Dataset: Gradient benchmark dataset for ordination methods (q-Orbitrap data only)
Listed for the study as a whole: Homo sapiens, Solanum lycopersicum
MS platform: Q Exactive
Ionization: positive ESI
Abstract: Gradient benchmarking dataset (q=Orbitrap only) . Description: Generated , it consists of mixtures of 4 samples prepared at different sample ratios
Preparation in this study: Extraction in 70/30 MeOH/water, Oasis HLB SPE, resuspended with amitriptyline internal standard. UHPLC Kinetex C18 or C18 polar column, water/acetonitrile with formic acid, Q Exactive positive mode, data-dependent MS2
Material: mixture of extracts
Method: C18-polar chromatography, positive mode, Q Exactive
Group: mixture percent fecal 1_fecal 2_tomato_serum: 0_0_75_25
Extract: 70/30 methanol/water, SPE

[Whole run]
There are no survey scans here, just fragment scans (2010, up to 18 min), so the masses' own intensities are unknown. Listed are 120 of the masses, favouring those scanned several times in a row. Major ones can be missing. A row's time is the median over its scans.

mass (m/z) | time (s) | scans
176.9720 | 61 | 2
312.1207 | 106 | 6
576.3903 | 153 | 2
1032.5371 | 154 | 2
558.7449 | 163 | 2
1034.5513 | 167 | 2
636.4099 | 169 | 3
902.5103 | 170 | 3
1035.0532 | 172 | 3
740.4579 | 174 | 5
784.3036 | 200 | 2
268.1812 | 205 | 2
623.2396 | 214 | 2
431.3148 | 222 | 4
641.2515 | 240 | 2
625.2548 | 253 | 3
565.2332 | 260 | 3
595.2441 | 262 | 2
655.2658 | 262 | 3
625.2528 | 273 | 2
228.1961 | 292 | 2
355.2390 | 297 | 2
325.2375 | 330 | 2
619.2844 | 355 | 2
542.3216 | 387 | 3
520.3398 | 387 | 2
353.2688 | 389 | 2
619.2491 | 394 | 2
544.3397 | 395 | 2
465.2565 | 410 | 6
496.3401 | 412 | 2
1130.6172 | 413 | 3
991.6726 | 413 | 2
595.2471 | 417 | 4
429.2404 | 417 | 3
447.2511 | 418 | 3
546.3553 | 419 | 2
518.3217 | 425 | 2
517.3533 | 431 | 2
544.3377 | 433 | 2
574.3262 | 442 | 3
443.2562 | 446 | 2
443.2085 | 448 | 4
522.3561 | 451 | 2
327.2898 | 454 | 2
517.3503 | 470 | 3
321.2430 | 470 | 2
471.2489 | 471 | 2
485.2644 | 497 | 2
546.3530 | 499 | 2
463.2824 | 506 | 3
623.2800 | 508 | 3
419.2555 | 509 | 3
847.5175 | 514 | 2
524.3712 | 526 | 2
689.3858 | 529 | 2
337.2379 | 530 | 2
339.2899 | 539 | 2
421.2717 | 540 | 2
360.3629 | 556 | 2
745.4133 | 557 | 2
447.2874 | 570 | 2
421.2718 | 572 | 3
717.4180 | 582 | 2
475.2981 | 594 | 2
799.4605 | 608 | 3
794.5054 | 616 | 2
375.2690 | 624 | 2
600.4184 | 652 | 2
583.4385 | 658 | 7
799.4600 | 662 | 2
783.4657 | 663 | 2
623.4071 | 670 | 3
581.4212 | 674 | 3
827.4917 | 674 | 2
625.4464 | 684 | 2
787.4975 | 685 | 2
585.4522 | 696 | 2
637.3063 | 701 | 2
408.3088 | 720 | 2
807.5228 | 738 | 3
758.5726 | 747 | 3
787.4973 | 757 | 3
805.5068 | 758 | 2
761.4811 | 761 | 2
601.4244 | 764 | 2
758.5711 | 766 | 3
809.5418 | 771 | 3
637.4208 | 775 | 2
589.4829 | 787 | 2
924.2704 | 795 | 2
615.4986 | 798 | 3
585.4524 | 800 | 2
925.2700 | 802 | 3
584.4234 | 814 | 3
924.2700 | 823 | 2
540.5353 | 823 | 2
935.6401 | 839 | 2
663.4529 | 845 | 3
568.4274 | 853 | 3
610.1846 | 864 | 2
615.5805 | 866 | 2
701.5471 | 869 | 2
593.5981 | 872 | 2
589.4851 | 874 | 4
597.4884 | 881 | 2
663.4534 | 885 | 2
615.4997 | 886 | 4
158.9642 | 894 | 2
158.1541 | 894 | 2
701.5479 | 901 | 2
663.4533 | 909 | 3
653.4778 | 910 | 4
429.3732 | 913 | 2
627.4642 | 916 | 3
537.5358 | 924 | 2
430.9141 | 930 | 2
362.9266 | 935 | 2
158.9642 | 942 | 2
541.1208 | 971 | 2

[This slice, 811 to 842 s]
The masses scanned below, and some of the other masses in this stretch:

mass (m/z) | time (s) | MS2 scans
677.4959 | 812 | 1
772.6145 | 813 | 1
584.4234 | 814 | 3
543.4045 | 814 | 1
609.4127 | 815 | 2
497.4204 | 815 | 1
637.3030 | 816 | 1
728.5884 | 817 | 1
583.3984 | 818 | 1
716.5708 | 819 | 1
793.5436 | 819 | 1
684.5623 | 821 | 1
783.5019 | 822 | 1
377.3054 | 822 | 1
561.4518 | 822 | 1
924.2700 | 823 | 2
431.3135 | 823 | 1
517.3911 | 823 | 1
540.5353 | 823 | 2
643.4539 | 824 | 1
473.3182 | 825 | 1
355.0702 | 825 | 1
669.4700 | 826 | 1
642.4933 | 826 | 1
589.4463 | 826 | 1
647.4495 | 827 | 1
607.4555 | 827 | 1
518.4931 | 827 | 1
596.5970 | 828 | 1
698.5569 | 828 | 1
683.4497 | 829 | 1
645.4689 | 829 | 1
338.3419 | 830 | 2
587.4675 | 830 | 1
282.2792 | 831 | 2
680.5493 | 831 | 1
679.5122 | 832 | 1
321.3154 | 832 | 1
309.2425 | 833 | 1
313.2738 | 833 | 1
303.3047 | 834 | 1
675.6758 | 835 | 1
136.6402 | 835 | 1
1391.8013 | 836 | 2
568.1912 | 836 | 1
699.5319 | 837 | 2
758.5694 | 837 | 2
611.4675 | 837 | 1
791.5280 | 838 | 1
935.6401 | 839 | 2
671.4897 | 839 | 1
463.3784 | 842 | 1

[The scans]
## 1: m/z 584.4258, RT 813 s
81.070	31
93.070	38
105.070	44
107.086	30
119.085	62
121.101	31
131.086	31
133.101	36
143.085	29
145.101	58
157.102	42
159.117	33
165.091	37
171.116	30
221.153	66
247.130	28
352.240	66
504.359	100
Low-mass fragments fit 171.116 C13H15+, 165.091 C10H13O2+, 159.117 C12H15+, 157.102 C12H13+, 145.101 C11H13+, 143.085 C11H11+, 133.101 C10H13+, 131.086 C10H11+, 119.085 C9H11+, 107.086 C8H11+, 105.070 C8H9+, 93.070 C7H9+, 81.070 C6H9+. Formula: undetermined. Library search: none.

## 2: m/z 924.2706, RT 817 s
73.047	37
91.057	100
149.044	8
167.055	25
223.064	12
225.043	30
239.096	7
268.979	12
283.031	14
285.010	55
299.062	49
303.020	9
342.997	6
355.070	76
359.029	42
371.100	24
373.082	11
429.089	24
Likely siloxane background ion.

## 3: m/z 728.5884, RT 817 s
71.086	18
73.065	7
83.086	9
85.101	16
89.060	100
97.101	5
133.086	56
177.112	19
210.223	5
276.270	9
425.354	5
Tentatively CCCCCCCCCCCCCCCCCCOCCOCCOCCOCCOCCOCCOCCOCCOCCOCCO or a related isomer (C38H78O11, [M+NH4]+).
Peaks: 71.086 C5H11+; 73.065 C4H9O+; 83.086 C6H11+; 85.101 C6H13+; 97.101 C7H13+

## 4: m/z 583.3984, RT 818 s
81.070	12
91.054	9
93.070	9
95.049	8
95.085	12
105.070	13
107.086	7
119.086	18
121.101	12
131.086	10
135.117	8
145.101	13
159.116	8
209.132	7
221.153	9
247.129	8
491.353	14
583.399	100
Low-mass fragments fit 159.116 C12H15+, 145.101 C11H13+, 135.117 C10H15+, 131.086 C10H11+, 119.086 C9H11+, 107.086 C8H11+, 105.070 C8H9+, 95.085 C7H11+, 95.049 C6H7O+, 93.070 C7H9+, 91.054 C7H7+, 81.070 C6H9+. Ranked ion formulas (unconfirmed): C36H55O6+ 0.21. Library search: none.

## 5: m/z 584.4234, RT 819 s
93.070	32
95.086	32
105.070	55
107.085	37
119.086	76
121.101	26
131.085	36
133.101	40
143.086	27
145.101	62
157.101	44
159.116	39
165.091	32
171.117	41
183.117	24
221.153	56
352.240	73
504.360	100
Low-mass fragments fit 171.117 C13H15+, 165.091 C10H13O2+, 159.116 C12H15+, 157.101 C12H13+, 145.101 C11H13+, 143.086 C11H11+, 133.101 C10H13+, 131.085 C10H11+, 119.086 C9H11+, 107.085 C8H11+, 105.070 C8H9+, 95.086 C7H11+, 93.070 C7H9+. Ranked ion formulas (unconfirmed): C36H59NO3P+ 0.13. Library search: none.

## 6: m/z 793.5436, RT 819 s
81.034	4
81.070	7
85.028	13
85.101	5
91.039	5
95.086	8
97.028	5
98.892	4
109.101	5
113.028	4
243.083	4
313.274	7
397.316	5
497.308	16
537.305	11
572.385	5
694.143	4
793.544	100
Low-mass fragments fit 109.101 C8H13+, 97.028 C5H5O2+, 95.086 C7H11+, 91.039 C3H7O3+, 85.101 C6H13+, 85.028 C4H5O2+, 81.070 C6H9+, 81.034 C5H5O+. Formula: undetermined. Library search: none.

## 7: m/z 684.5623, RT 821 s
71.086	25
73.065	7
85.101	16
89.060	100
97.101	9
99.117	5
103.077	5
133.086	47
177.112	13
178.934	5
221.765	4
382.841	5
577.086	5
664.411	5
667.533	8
Tentatively CCCCCCCCCCCCCCCCCCOCCOCCOCCOCCOCCOCCOCCOCCOCCO or a related isomer (C36H74O10, [M+NH4]+). Likely class: Organooxygen compounds.
Peaks: 71.086 C5H11+; 73.065 C4H9O+; 85.101 C6H13+; 97.101 C7H13+; 99.117 C7H15+

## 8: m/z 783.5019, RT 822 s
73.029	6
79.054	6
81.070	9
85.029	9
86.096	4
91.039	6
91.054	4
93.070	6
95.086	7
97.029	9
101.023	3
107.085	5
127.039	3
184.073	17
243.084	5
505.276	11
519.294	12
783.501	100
Low-mass fragments fit 127.039 C6H7O3+, 107.085 C8H11+, 101.023 C4H5O3+, 97.029 C5H5O2+, 95.086 C7H11+, 93.070 C7H9+, 91.054 C7H7+, 91.039 C3H7O3+, 86.096 C5H12N+, 85.029 C4H5O2+, 81.070 C6H9+, 79.054 C6H7+, 73.029 C3H5O2+. Formula: undetermined. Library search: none.

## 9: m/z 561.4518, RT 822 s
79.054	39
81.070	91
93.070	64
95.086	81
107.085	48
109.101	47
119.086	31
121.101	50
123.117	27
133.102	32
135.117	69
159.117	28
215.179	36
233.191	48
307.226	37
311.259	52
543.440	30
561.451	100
C35H61O5+; most likely C35H60O5 as [M+H]+. No structure assigned. Likely class: Glycerolipids.
Peaks: 79.054 C6H7+; 81.070 C6H9+; 93.070 C7H9+; 95.086 C7H11+; 107.085 C8H11+; 109.101 C8H13+; 119.086 C9H11+; 123.117 C9H15+; 133.102 C10H13+; 135.117 C10H15+; 159.117 C12H15+; 215.179 C16H23+; 233.191 C16H25O+; 307.226 C19H31O3+; 311.259 C19H35O3+; 543.440 C35H59O4+ (loss of H2O); 561.451 C35H61O5+ precursor

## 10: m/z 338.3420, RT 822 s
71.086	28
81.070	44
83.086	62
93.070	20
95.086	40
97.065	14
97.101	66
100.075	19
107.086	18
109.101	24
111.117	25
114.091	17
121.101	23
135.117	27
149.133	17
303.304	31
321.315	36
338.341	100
C22H44NO+; most likely C22H43NO as [M+H]+. No structure assigned.
Peaks: 71.086 C5H11+; 81.070 C6H9+; 83.086 C6H11+; 93.070 C7H9+; 95.086 C7H11+; 97.065 C6H9O+; 97.101 C7H13+; 100.075 C5H10NO+; 107.086 C8H11+; 109.101 C8H13+; 111.117 C8H15+; 114.091 C6H12NO+; 135.117 C10H15+; 149.133 C11H17+; 303.304 C22H39+ (loss of H2O + NH3); 321.315 C22H41O+ (loss of NH3); 338.341 C22H44NO+ precursor

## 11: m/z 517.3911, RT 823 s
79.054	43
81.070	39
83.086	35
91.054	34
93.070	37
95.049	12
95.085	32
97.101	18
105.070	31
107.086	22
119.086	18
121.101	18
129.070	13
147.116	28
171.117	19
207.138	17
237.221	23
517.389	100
Tentative composition C32H53O5+.
Peaks: 79.054 C6H7+; 81.070 C6H9+; 83.086 C6H11+; 91.054 C7H7+; 93.070 C7H9+; 95.049 C6H7O+; 95.085 C7H11+; 97.101 C7H13+; 105.070 C8H9+; 107.086 C8H11+; 119.086 C9H11+; 129.070 C10H9+; 147.116 C11H15+; 171.117 C13H15+; 207.138 C13H19O2+; 237.221 C16H29O+; 517.389 C32H53O5+ precursor

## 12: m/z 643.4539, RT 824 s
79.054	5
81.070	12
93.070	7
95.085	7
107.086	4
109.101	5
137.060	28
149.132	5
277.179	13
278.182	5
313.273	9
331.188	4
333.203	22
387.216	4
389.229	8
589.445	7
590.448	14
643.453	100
Low-mass fragments fit 149.132 C11H17+, 109.101 C8H13+, 107.086 C8H11+, 95.085 C7H11+, 93.070 C7H9+, 81.070 C6H9+, 79.054 C6H7+. Formula: undetermined. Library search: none.

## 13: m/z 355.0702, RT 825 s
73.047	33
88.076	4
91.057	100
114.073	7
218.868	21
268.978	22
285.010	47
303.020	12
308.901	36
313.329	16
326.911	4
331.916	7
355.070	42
Likely siloxane background ion. A better scan would help confirm this.

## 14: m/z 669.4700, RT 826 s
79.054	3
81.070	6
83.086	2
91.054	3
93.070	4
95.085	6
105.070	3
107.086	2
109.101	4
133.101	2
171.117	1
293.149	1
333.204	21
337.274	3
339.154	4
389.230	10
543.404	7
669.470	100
Low-mass fragments fit 171.117 C13H15+, 133.101 C10H13+, 109.101 C8H13+, 107.086 C8H11+, 105.070 C8H9+, 95.085 C7H11+, 93.070 C7H9+, 91.054 C7H7+, 83.086 C6H11+, 81.070 C6H9+, 79.054 C6H7+. Formula: undetermined. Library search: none.

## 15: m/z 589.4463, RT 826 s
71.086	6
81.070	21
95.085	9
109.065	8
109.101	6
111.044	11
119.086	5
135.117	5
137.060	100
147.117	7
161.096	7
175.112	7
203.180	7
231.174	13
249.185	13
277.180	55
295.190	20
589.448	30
Ranked ion formulas (unconfirmed): C36H61O6+ 0.90. Assuming C36H61O6+: fragments: 295.190 C17H27O4+, 277.180 C17H25O3+, 249.185 C16H25O2+, 231.174 C16H23O+, 203.180 C15H23+, 175.112 C12H15O+, 161.096 C11H13O+, 147.117 C11H15+, 137.060 C8H9O2+, 135.117 C10H15+, 119.086 C9H11+, 111.044 C6H7O2+, 109.101 C8H13+, 109.065 C7H9O+, 95.085 C7H11+, 81.070 C6H9+, 71.086 C5H11+. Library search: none.

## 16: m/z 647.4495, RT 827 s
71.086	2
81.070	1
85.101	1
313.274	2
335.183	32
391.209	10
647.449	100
C36H64NaO8+; most likely C36H64O8 as [M+Na]+. No structure assigned.
Peaks: 71.086 C5H11+; 81.070 C6H9+; 85.101 C6H13+; 313.274 C19H37O3+; 335.183 C17H28NaO5+; 391.209 C20H32NaO6+; 647.449 C36H64NaO8+ precursor

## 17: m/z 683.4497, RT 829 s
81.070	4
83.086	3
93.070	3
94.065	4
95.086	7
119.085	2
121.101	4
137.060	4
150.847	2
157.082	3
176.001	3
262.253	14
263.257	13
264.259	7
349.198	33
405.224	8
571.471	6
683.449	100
Tentative composition C44H60NO5+. What was isolated is the M+1 isotope of that ion.

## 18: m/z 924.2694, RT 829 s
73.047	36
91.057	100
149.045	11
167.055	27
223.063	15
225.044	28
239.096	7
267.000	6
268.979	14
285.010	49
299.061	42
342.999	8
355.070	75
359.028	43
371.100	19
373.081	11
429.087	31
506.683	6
Likely siloxane background ion.

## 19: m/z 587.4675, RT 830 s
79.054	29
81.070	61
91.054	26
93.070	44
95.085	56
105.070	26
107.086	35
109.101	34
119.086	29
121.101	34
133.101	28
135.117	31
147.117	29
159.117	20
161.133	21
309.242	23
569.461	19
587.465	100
Tentative composition C37H63O5+.
Peaks: 79.054 C6H7+; 81.070 C6H9+; 91.054 C7H7+; 93.070 C7H9+; 95.085 C7H11+; 105.070 C8H9+; 107.086 C8H11+; 109.101 C8H13+; 119.086 C9H11+; 133.101 C10H13+; 135.117 C10H15+; 147.117 C11H15+; 159.117 C12H15+; 161.133 C12H17+; 309.242 C19H33O3+; 587.465 C37H63O5+ precursor

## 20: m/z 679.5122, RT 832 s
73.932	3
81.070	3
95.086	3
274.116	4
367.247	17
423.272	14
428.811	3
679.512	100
Tentative composition C38H72NaO8+.
Peaks: 81.070 C6H9+; 95.086 C7H11+; 367.247 C21H35O5+; 423.272 C22H40NaO6+; 679.512 C38H72NaO8+ precursor
Structure candidates for C38H72O8 [M+Na]+, most likely first: CCCCCCCCC(O)C(CCCCCCCC(=O)OC)OC(CC1OC1CCCCC)C(O)CCCCCCCC(=O)OC (11%); not listed (89%)

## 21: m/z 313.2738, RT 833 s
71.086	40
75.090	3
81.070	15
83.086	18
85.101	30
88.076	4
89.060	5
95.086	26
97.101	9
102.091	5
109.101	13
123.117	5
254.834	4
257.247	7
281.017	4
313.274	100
Probably MG 16:0, C19H38O4, as [M+H-H2O]+.
Peaks: 71.086 C5H11+; 81.070 C6H9+; 83.086 C6H11+; 85.101 C6H13+; 95.086 C7H11+; 97.101 C7H13+; 109.101 C8H13+; 123.117 C9H15+; 257.247 C16H33O2+ (loss of C3H4O); 313.274 C19H37O3+ precursor

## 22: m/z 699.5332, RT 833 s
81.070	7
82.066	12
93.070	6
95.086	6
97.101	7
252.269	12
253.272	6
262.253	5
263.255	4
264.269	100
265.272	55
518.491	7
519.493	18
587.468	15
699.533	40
Low-mass fragments fit 97.101 C7H13+, 95.086 C7H11+, 93.070 C7H9+, 82.066 C5H8N+, 81.070 C6H9+. Formula: undetermined. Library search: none.

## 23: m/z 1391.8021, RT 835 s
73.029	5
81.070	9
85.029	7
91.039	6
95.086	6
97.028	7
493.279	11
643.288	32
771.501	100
Low-mass fragments fit 97.028 C5H5O2+, 95.086 C7H11+, 91.039 C3H7O3+, 85.029 C4H5O2+, 81.070 C6H9+. Formula: undetermined. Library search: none.

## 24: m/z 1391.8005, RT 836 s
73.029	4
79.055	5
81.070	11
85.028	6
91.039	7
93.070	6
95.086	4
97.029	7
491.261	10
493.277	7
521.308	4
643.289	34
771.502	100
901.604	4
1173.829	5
Low-mass fragments fit 97.029 C5H5O2+, 93.070 C7H9+, 91.039 C3H7O3+, 85.028 C4H5O2+, 81.070 C6H9+. Formula: undetermined. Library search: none.

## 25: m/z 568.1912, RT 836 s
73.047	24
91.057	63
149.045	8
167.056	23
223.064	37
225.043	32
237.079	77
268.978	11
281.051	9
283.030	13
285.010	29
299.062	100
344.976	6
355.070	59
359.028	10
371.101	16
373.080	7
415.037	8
Likely siloxane background ion.

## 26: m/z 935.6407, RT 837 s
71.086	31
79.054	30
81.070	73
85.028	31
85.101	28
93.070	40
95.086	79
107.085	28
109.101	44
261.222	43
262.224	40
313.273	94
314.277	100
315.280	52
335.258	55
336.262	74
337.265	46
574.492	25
Low-mass fragments fit 109.101 C8H13+, 107.085 C8H11+, 95.086 C7H11+, 93.070 C7H9+, 85.101 C6H13+, 85.028 C4H5O2+, 81.070 C6H9+, 79.054 C6H7+, 71.086 C5H11+. Formula: undetermined. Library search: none.

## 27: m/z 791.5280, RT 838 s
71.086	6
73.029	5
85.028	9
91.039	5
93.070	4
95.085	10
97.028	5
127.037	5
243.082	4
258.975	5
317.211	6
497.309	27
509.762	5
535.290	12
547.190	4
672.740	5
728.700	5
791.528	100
Low-mass fragments fit 97.028 C5H5O2+, 95.085 C7H11+, 93.070 C7H9+, 91.039 C3H7O3+, 85.028 C4H5O2+, 73.029 C3H5O2+, 71.086 C5H11+. Formula: undetermined. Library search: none.

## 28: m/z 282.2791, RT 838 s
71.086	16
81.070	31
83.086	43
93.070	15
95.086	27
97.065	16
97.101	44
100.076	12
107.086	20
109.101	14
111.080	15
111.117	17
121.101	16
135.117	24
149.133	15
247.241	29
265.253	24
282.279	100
Tentatively the lipid FA 18:1 amide (C18H35NO, [M+H]+).
Peaks: 71.086 C5H11+; 81.070 C6H9+; 83.086 C6H11+; 93.070 C7H9+; 95.086 C7H11+; 97.065 C6H9O+; 97.101 C7H13+; 100.076 C5H10NO+; 107.086 C8H11+; 109.101 C8H13+; 111.080 C7H11O+; 111.117 C8H15+; 135.117 C10H15+; 149.133 C11H17+; 247.241 C18H31+ (loss of H2O + NH3); 265.253 C18H33O+ (loss of NH3); 282.279 C18H36NO+ precursor

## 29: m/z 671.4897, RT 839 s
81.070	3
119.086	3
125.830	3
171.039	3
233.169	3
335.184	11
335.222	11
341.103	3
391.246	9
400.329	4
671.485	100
Low-mass fragments fit 119.086 C9H11+, 81.070 C6H9+. Formula: undetermined. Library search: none.

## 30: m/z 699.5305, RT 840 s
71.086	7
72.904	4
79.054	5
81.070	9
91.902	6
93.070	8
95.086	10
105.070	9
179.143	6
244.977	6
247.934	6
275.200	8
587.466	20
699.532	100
Low-mass fragments fit 105.070 C8H9+, 95.086 C7H11+, 93.070 C7H9+, 81.070 C6H9+, 79.054 C6H7+, 71.086 C5H11+. Ranked ion formulas (unconfirmed): C42H71N2O6+ 0.44. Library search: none.

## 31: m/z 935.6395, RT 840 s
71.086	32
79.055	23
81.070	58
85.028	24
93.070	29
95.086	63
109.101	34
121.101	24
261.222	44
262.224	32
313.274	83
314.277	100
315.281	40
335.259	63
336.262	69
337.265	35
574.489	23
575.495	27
Low-mass fragments fit 109.101 C8H13+, 95.086 C7H11+, 93.070 C7H9+, 85.028 C4H5O2+, 81.070 C6H9+, 79.055 C6H7+, 71.086 C5H11+. Formula: undetermined. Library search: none.

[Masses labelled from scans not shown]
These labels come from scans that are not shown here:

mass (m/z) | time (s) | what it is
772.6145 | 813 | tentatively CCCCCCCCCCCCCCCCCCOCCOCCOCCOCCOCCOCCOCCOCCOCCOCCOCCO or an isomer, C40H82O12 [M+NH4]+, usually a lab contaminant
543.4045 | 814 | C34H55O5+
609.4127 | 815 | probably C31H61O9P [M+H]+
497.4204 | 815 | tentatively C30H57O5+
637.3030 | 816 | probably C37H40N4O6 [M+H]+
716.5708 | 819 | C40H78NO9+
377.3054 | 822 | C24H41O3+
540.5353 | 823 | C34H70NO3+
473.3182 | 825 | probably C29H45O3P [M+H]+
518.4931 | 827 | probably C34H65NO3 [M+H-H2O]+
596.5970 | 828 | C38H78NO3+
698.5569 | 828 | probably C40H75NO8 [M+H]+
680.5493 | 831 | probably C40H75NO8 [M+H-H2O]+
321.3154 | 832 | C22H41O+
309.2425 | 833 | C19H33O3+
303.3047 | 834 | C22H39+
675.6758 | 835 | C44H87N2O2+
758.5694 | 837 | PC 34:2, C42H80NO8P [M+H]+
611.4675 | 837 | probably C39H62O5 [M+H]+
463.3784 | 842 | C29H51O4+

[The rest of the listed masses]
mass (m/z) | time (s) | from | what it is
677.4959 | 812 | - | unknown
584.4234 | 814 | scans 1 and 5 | unknown
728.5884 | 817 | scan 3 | tentatively CCCCCCCCCCCCCCCCCCOCCOCCOCCOCCOCCOCCOCCOCCOCCOCCO or an isomer, C38H78O11 [M+NH4]+, usually a lab contaminant
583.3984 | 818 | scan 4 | unknown
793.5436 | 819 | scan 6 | unknown
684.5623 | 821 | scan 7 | tentatively CCCCCCCCCCCCCCCCCCOCCOCCOCCOCCOCCOCCOCCOCCOCCO or an isomer, C36H74O10 [M+NH4]+, usually a lab contaminant
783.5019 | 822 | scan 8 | unknown
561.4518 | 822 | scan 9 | probably C35H60O5 [M+H]+
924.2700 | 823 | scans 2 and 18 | probably a siloxane background ion
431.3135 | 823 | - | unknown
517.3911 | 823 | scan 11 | tentatively C32H53O5+
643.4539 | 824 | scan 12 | unknown
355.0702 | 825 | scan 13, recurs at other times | probably a siloxane background ion (perhaps background, or a peak's tail)
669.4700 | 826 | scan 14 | unknown
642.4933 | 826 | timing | probably [M+NH4]+ of the molecule that gives 647.4495 (C36H64O8)
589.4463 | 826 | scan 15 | unknown
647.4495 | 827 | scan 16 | probably C36H64O8 [M+Na]+
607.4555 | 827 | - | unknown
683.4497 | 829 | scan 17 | perhaps an isotope peak of C44H60NO5+
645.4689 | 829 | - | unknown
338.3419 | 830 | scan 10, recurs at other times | probably C22H43NO [M+H]+ (perhaps background, or a peak's tail)
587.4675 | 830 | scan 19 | tentatively C37H63O5+
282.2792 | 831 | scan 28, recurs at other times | tentatively FA 18:1 amide, C18H35NO [M+H]+, usually a lab contaminant (perhaps background, or a peak's tail)
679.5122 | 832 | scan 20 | tentatively C38H72NaO8+
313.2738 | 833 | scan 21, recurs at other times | likely MG 16:0, C19H38O4 [M+H-H2O]+ (perhaps background, or a peak's tail)
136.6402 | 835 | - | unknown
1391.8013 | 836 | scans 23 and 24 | unknown
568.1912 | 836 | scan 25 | probably a siloxane background ion
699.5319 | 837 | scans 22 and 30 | unknown
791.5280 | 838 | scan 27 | unknown
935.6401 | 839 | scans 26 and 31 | unknown
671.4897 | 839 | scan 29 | unknown

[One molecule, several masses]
- At 827 s, 2 masses probably come from one molecule, C36H64O8: 647.4495 [M+Na]+ and 642.4933 [M+NH4]+.